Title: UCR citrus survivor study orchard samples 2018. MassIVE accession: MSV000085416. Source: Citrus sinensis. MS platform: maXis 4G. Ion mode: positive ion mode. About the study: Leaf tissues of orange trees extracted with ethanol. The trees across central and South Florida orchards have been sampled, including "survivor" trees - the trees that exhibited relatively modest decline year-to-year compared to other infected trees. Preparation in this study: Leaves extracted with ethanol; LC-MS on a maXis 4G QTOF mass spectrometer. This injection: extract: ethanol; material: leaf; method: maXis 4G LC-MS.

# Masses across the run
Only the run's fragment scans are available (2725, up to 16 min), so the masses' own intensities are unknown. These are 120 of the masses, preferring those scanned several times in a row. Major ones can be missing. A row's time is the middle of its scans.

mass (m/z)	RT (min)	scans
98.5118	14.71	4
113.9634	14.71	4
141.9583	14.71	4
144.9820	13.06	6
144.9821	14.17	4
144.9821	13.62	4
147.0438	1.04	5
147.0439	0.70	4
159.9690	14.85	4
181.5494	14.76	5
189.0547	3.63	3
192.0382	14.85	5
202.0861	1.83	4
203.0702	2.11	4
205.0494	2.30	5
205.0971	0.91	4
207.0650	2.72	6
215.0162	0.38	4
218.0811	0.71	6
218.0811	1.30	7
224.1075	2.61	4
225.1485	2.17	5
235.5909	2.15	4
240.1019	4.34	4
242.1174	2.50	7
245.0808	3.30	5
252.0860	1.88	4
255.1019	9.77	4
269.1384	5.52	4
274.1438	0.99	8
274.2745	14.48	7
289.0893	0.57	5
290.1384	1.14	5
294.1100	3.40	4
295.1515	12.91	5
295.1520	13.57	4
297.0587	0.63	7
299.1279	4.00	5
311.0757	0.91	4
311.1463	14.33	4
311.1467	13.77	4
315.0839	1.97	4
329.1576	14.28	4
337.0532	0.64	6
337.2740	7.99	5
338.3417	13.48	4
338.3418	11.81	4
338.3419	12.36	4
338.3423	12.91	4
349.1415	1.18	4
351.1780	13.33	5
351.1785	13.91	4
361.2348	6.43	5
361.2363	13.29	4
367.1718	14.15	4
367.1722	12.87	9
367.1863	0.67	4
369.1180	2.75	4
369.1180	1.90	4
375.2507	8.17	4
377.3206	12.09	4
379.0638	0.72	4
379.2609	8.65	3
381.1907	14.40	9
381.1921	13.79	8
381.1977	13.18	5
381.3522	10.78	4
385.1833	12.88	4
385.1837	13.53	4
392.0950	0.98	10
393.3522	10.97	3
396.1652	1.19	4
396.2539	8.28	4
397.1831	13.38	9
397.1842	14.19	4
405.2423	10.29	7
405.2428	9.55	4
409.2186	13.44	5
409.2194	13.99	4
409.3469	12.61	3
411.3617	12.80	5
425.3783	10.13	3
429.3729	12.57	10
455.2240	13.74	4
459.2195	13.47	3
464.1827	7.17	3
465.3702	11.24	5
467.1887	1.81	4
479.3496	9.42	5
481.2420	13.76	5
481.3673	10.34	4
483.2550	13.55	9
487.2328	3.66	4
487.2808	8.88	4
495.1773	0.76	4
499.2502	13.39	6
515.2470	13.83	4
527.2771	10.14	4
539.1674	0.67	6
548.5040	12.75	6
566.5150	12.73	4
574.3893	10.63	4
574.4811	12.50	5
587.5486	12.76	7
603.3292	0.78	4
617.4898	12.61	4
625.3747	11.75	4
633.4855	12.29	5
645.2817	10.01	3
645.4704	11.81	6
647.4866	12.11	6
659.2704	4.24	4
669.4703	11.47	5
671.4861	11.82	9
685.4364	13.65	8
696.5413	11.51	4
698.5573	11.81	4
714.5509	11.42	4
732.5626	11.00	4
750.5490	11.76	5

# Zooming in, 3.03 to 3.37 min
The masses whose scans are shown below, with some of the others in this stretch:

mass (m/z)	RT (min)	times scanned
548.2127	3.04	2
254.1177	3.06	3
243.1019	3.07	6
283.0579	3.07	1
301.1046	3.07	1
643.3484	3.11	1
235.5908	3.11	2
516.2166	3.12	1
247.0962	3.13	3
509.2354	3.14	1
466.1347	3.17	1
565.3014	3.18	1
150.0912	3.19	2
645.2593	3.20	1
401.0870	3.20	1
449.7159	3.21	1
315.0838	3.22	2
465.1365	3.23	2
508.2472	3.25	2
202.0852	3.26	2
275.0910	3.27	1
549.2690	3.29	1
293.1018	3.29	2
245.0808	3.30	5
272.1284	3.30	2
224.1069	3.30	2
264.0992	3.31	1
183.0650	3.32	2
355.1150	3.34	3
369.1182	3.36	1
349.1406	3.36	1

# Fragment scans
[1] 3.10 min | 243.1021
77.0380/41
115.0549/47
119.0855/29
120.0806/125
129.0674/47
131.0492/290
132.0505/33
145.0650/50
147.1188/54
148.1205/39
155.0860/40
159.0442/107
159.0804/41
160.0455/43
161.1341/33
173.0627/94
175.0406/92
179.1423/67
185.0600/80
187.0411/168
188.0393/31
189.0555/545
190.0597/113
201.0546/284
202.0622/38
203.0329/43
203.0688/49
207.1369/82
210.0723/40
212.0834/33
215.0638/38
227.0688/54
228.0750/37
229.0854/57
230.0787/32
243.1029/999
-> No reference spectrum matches. No confident formula. Precursor loses C3H6 to 201.0546. Low-mass fragments fit 155.0860 C12H11+, 120.0806 C8H10N+, 119.0855 C9H11+, 115.0549 C9H7+, 77.0380 C6H5+. Possible markers: 120.0806 (phenylalanine immonium).

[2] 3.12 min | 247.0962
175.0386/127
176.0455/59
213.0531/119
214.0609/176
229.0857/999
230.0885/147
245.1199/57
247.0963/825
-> Composition C14H15O4+; not identified further. A better scan would help confirm this.
Peaks:
247.0963 C14H15O4+ precursor
229.0857 C14H13O3+ (H2O lost)
175.0386 C10H7O3+ (C4H8O lost)
Candidates for C14H14O4 [M+H]+, with the chance of each:
Aegelinol, CC1(C)Oc2cc3oc(=O)ccc3cc2CC1O, p=7%
columbianetin, CC(C)(O)C1Cc2c(ccc3ccc(=O)oc23)O1, p=7%
Marmesin, CC(C)(O)C1Cc2cc3ccc(=O)oc3cc2O1, p=5%
CC1(C)Oc2ccc3ccc(=O)oc3c2CC1O, p=5%
other, p=76%

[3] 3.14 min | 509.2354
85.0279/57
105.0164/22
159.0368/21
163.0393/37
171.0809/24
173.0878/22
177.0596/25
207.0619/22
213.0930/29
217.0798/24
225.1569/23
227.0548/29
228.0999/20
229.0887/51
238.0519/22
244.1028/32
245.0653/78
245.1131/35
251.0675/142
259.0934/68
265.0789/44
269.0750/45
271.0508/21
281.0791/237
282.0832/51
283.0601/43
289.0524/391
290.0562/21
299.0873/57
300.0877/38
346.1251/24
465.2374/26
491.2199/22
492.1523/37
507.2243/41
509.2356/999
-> Best ion formula, uncertain: C24H38NaO10+. Another ion of the same compound would help confirm this.
Peaks:
509.2356 C24H38NaO10+ precursor
289.0524 C9H14NaO9+
259.0934 C13H16NaO4+
245.0653 C10H13O7+
227.0548 C10H11O6+
207.0619 C9H12NaO4+
171.0809 C12H11O+
163.0393 C9H7O3+
85.0279 C4H5O2+

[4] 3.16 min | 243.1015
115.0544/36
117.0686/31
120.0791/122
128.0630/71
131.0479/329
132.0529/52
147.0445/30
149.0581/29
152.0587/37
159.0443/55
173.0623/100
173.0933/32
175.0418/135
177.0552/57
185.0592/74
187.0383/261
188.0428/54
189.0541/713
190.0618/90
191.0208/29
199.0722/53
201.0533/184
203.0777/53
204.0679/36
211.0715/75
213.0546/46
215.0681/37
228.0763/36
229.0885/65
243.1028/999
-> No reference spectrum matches. No confident formula. Precursor loses C3H6 to 201.0533, C4H8 to 187.0383. Low-mass fragments fit 115.0544 C9H7+.

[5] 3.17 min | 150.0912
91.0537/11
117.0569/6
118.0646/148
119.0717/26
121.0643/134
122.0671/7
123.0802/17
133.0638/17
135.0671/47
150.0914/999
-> Composition C9H12NO+; not identified further.
Peaks:
150.0914 C9H12NO+ precursor
135.0671 C8H9NO+•
133.0638 C9H9O+ (NH3 lost)
123.0802 C8H11O+ (HCN lost)
121.0643 C8H9O+ (CH3N lost)
118.0646 C8H8N+ (CH4O lost)
91.0537 C7H7+ (C2H5NO lost)

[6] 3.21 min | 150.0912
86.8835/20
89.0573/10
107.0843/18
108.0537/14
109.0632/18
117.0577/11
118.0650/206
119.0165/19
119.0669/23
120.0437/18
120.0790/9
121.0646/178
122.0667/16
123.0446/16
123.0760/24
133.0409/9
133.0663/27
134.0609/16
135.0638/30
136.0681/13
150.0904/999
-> C9H12NO+; most likely C9H11NO as [M+H]+. No structure assigned. A better scan would help confirm this.
Peaks:
150.0904 C9H12NO+ precursor
134.0609 C8H8NO+ (CH4 lost)
121.0646 C8H9O+ (CH3N lost)
120.0437 C7H6NO+ (C2H6 lost)
118.0650 C8H8N+ (CH4O lost)
Candidates, with the chance of each:
2,6-dimethyl-4-methyliminocyclohexa-2,5-dien-1-one, CN=C1C=C(C)C(=O)C(C)=C1 as [M+H]+, p=10%
1,2,3,4-tetrahydroisoquinolin-7-ol, Oc1ccc2c(c1)CNCC2 as [M+H]+, p=7%
2-amino-1-(4-methoxyphenyl)ethan-1-ol, COc1ccc(C(O)CN)cc1 as [M+H-H2O]+, p=6%
other, p=77%

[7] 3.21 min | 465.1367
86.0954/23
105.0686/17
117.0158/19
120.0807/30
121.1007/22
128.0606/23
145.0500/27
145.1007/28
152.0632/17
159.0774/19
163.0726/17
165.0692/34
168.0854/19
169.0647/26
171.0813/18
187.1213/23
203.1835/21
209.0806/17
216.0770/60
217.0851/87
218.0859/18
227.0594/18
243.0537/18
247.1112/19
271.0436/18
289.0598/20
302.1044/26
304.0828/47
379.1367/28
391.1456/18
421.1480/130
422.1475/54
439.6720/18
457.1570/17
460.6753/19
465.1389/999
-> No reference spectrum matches. No confident formula. Precursor loses CO2 to 421.1480, C3H2O3 to 379.1367. Low-mass fragments fit 145.1007 C11H13+, 121.1007 C9H13+, 120.0807 C8H10N+. Possible markers: 120.0807 (phenylalanine immonium).

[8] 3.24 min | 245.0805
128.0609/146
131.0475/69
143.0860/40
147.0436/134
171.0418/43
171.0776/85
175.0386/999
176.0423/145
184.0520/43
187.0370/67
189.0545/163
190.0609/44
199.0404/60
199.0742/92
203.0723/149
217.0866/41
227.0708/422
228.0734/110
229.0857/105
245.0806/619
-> C14H13O4+; most likely C14H12O4 as [M+H]+. No structure assigned.
Peaks:
245.0806 C14H13O4+ precursor
227.0708 C14H11O3+ (H2O lost)
217.0866 C13H13O3+ (CO lost)
199.0742 C13H11O2+ (CH2O2 lost)
189.0545 C11H9O3+ (C3H4O lost)
175.0386 C10H7O3+ (C4H6O lost)
147.0436 C9H7O2+ (C5H6O2 lost)
143.0860 C11H11+

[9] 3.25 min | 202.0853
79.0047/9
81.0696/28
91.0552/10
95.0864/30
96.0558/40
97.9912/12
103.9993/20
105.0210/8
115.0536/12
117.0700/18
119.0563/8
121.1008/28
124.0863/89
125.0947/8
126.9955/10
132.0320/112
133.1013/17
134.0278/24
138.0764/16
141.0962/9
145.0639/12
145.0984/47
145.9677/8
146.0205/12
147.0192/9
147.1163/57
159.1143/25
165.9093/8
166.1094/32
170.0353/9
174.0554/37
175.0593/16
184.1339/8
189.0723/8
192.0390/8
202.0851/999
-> C7H12ClN5, seen as [M+H]+; assigned to Simazine, CCN=c1nc(Cl)[nH]c(=NCC)[nH]1.
Peaks:
202.0851 C7H13ClN5+ precursor
166.1094 C7H12N5+ (HCl lost)
138.0764 C5H8N5+ (C2H5Cl lost)
132.0320 C4H7ClN3+ (C3H6N2 lost)
124.0863 C6H10N3+ (CH3ClN2 lost)
105.0210 C3H6ClN2+ (C4H7N3 lost)
96.0558 C4H6N3+
Candidates for C7H12ClN5 [M+H]+, with the chance of each:
Simazine, CCN=c1nc(Cl)[nH]c(=NCC)[nH]1, p=100%
other, p=0%

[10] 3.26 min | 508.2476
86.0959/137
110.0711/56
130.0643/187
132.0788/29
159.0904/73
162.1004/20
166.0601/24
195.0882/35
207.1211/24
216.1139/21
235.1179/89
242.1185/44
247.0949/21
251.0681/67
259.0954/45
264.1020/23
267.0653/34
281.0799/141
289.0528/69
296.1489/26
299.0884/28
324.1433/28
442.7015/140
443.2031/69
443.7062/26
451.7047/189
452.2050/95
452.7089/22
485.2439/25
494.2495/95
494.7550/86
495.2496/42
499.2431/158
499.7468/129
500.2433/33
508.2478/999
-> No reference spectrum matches. No confident formula. Low-mass fragments fit 130.0643 C9H8N+, 110.0711 C5H8N3+, 86.0959 C5H12N+. Possible markers: 130.0643 (indole methylene), 110.0711 (histidine immonium), 86.0959 (leucine or isoleucine immonium).

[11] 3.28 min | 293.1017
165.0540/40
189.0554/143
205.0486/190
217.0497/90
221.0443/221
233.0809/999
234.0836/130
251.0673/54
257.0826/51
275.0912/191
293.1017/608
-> C15H17O6+; most likely C15H16O6 as [M+H]+. No structure assigned.
Peaks:
293.1017 C15H17O6+ precursor
275.0912 C15H15O5+ (H2O lost)
233.0809 C13H13O4+ (C2H4O2 lost)
221.0443 C11H9O5+ (C4H8O lost)
217.0497 C12H9O4+ (C3H8O2 lost)
205.0486 C11H9O4+ (C4H8O2 lost)
189.0554 C11H9O3+
165.0540 C9H9O3+
Candidates for C15H16O6 [M+H]+, with the chance of each:
Grandmarin, COc1cc2c(c3oc(=O)ccc13)C(O)C(O)C(C)(C)O2, p=32%
other, p=68%

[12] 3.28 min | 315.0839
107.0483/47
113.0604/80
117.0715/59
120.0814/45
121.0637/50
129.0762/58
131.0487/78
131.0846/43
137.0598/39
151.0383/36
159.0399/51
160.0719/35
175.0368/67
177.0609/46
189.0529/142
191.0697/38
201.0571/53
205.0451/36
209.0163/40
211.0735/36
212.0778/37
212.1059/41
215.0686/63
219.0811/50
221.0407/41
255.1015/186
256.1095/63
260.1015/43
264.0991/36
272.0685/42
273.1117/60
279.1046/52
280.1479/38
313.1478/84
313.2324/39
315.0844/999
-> Elutes with scan 11, and together they fit one molecule, C15H16O6, as [M+H]+ there and [M+Na]+ here. Going by this scan only: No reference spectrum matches. No confident formula. Low-mass fragments fit 131.0846 C10H11+, 113.0604 C6H9O2+.

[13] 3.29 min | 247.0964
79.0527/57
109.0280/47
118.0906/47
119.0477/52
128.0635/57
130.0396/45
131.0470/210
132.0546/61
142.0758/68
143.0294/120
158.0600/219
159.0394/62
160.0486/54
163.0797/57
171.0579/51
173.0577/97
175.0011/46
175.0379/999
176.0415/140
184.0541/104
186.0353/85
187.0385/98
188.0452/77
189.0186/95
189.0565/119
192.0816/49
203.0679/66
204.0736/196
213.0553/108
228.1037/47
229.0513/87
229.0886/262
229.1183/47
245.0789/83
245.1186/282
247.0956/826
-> Composition C14H15O4+; not identified further.

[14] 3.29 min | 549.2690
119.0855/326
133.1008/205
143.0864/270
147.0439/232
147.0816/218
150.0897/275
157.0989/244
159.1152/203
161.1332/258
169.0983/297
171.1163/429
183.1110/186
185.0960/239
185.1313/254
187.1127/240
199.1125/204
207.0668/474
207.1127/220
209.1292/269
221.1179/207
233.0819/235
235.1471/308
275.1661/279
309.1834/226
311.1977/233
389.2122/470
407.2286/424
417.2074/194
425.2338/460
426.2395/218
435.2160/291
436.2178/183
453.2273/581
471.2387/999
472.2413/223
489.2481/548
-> Composition C29H41O10+; not identified further.
Peaks:
489.2481 C27H37O8+ (C2H4O2 lost)
471.2387 C27H35O7+ (C2H6O3 lost)
453.2273 C27H33O6+
435.2160 C27H31O5+
425.2338 C26H33O5+
417.2074 C27H29O4+
407.2286 C19H35O9+
389.2122 C26H29O3+
309.1834 C21H25O2+
235.1471 C18H19+
221.1179 C13H17O3+
199.1125 C14H15O+
185.1313 C14H17+
185.0960 C13H13O+
171.1163 C13H15+
161.1332 C12H17+
147.0439 C9H7O2+
133.1008 C10H13+
119.0855 C9H11+

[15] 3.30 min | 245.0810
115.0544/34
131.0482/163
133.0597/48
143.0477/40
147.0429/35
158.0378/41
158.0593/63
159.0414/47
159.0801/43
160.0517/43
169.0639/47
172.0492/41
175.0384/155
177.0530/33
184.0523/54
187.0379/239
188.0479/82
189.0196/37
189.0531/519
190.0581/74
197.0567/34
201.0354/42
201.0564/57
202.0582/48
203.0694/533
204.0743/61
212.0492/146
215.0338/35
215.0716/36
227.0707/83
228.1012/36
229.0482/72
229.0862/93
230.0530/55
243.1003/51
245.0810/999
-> C14H13O4+; most likely C14H12O4 as [M+H]+. No structure assigned.
Peaks:
245.0810 C14H13O4+ precursor
229.0482 C13H9O4+ (CH4 lost)
227.0707 C14H11O3+ (H2O lost)
215.0338 C12H7O4+ (C2H6 lost)
203.0694 C12H11O3+ (C2H2O lost)
187.0379 C11H7O3+ (C3H6O lost)
184.0523 C12H8O2+•
175.0384 C10H7O3+ (C4H6O lost)
169.0639 C12H9O+ (C2H4O3 lost)
159.0801 C11H11O+ (C3H2O3 lost)
147.0429 C9H7O2+ (C5H6O2 lost)
131.0482 C9H7O+
115.0544 C9H7+
Candidates for C14H12O4 [M+H]+, with the chance of each:
7-methoxy-8-[(E)-3-oxobut-1-enyl]chromen-2-one, COc1ccc2ccc(=O)oc2c1C=CC(C)=O, p=10%
Suberenone, COc1cc2oc(=O)ccc2cc1C=CC(C)=O, p=4%
other, p=86%

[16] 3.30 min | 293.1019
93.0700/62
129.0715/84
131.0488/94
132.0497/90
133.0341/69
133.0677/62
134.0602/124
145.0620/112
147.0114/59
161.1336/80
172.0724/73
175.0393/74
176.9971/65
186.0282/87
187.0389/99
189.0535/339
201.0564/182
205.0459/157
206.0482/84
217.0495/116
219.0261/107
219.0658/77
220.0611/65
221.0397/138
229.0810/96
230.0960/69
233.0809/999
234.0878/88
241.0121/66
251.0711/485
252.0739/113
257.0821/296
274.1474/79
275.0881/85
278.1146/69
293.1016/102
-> Composition C15H17O6+; not identified further.

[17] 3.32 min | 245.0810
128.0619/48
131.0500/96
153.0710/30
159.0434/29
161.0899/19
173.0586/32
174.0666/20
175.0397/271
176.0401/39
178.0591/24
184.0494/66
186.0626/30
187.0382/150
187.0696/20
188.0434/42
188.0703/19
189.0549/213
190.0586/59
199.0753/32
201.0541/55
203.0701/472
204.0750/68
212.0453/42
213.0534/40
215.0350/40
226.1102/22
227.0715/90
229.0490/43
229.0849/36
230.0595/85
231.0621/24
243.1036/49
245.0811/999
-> Composition C14H13O4+; not identified further. A better scan would help confirm this.
Peaks:
245.0811 C14H13O4+ precursor
229.0490 C13H9O4+ (CH4 lost)
213.0534 C13H9O3+ (CH4O lost)
203.0701 C12H11O3+ (C2H2O lost)
201.0541 C12H9O3+ (C2H4O lost)
199.0753 C13H11O2+ (CH2O2 lost)
189.0549 C11H9O3+ (C3H4O lost)
187.0382 C11H7O3+ (C3H6O lost)
175.0397 C10H7O3+ (C4H6O lost)
173.0586 C11H9O2+ (C3H4O2 lost)
159.0434 C10H7O2+ (C4H6O2 lost)
131.0500 C9H7O+
128.0619 C10H8+•
Candidates for C14H12O4 [M+H]+, with the chance of each:
7-methoxy-8-[(E)-3-oxobut-1-enyl]chromen-2-one, COc1ccc2ccc(=O)oc2c1C=CC(C)=O, p=7%
Suberenone, COc1cc2oc(=O)ccc2cc1C=CC(C)=O, p=6%
other, p=87%

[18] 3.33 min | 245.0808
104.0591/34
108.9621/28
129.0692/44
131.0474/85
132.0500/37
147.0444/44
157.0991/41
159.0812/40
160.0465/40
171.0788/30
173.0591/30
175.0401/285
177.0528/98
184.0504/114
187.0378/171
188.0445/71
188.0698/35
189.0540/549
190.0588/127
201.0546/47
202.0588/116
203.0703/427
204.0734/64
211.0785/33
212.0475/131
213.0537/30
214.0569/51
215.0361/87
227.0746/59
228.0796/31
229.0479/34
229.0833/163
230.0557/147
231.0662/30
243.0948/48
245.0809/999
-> Composition C14H13O4+; not identified further. A better scan would help confirm this.

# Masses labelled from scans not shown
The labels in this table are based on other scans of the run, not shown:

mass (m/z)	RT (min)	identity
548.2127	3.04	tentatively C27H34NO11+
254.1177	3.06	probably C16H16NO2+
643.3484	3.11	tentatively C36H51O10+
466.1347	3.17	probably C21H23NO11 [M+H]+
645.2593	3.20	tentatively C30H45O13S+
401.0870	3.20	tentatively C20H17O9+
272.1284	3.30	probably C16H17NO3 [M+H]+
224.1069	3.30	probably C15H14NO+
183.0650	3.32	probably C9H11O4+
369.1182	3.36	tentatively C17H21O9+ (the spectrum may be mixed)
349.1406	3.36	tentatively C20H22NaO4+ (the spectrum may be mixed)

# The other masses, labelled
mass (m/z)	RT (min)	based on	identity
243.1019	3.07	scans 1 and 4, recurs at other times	unknown (perhaps background, or a peak's tail)
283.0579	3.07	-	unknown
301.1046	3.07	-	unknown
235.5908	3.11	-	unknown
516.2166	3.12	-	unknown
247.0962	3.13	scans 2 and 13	probably C14H15O4+
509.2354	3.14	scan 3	tentatively C24H38NaO10+
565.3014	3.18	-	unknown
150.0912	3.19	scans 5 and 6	probably C9H11NO [M+H]+
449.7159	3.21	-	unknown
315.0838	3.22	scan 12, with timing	probably [M+Na]+ of the molecule that gives 293.1018 (C15H16O6)
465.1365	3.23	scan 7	unknown
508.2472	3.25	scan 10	unknown
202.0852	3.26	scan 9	Simazine, C7H12ClN5 [M+H]+
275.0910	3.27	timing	probably [M+H-H2O]+ of the molecule that gives 293.1018 (C15H16O6)
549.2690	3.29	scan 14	C29H41O10+
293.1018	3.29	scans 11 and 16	probably C15H16O6 [M+H]+
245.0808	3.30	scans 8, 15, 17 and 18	probably C14H12O4 [M+H]+
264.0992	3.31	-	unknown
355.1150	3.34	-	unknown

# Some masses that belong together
- At 3.29 min, 3 masses probably come from one molecule, C15H16O6: 293.1018 [M+H]+, 315.0838 [M+Na]+ and 275.0910 [M+H-H2O]+.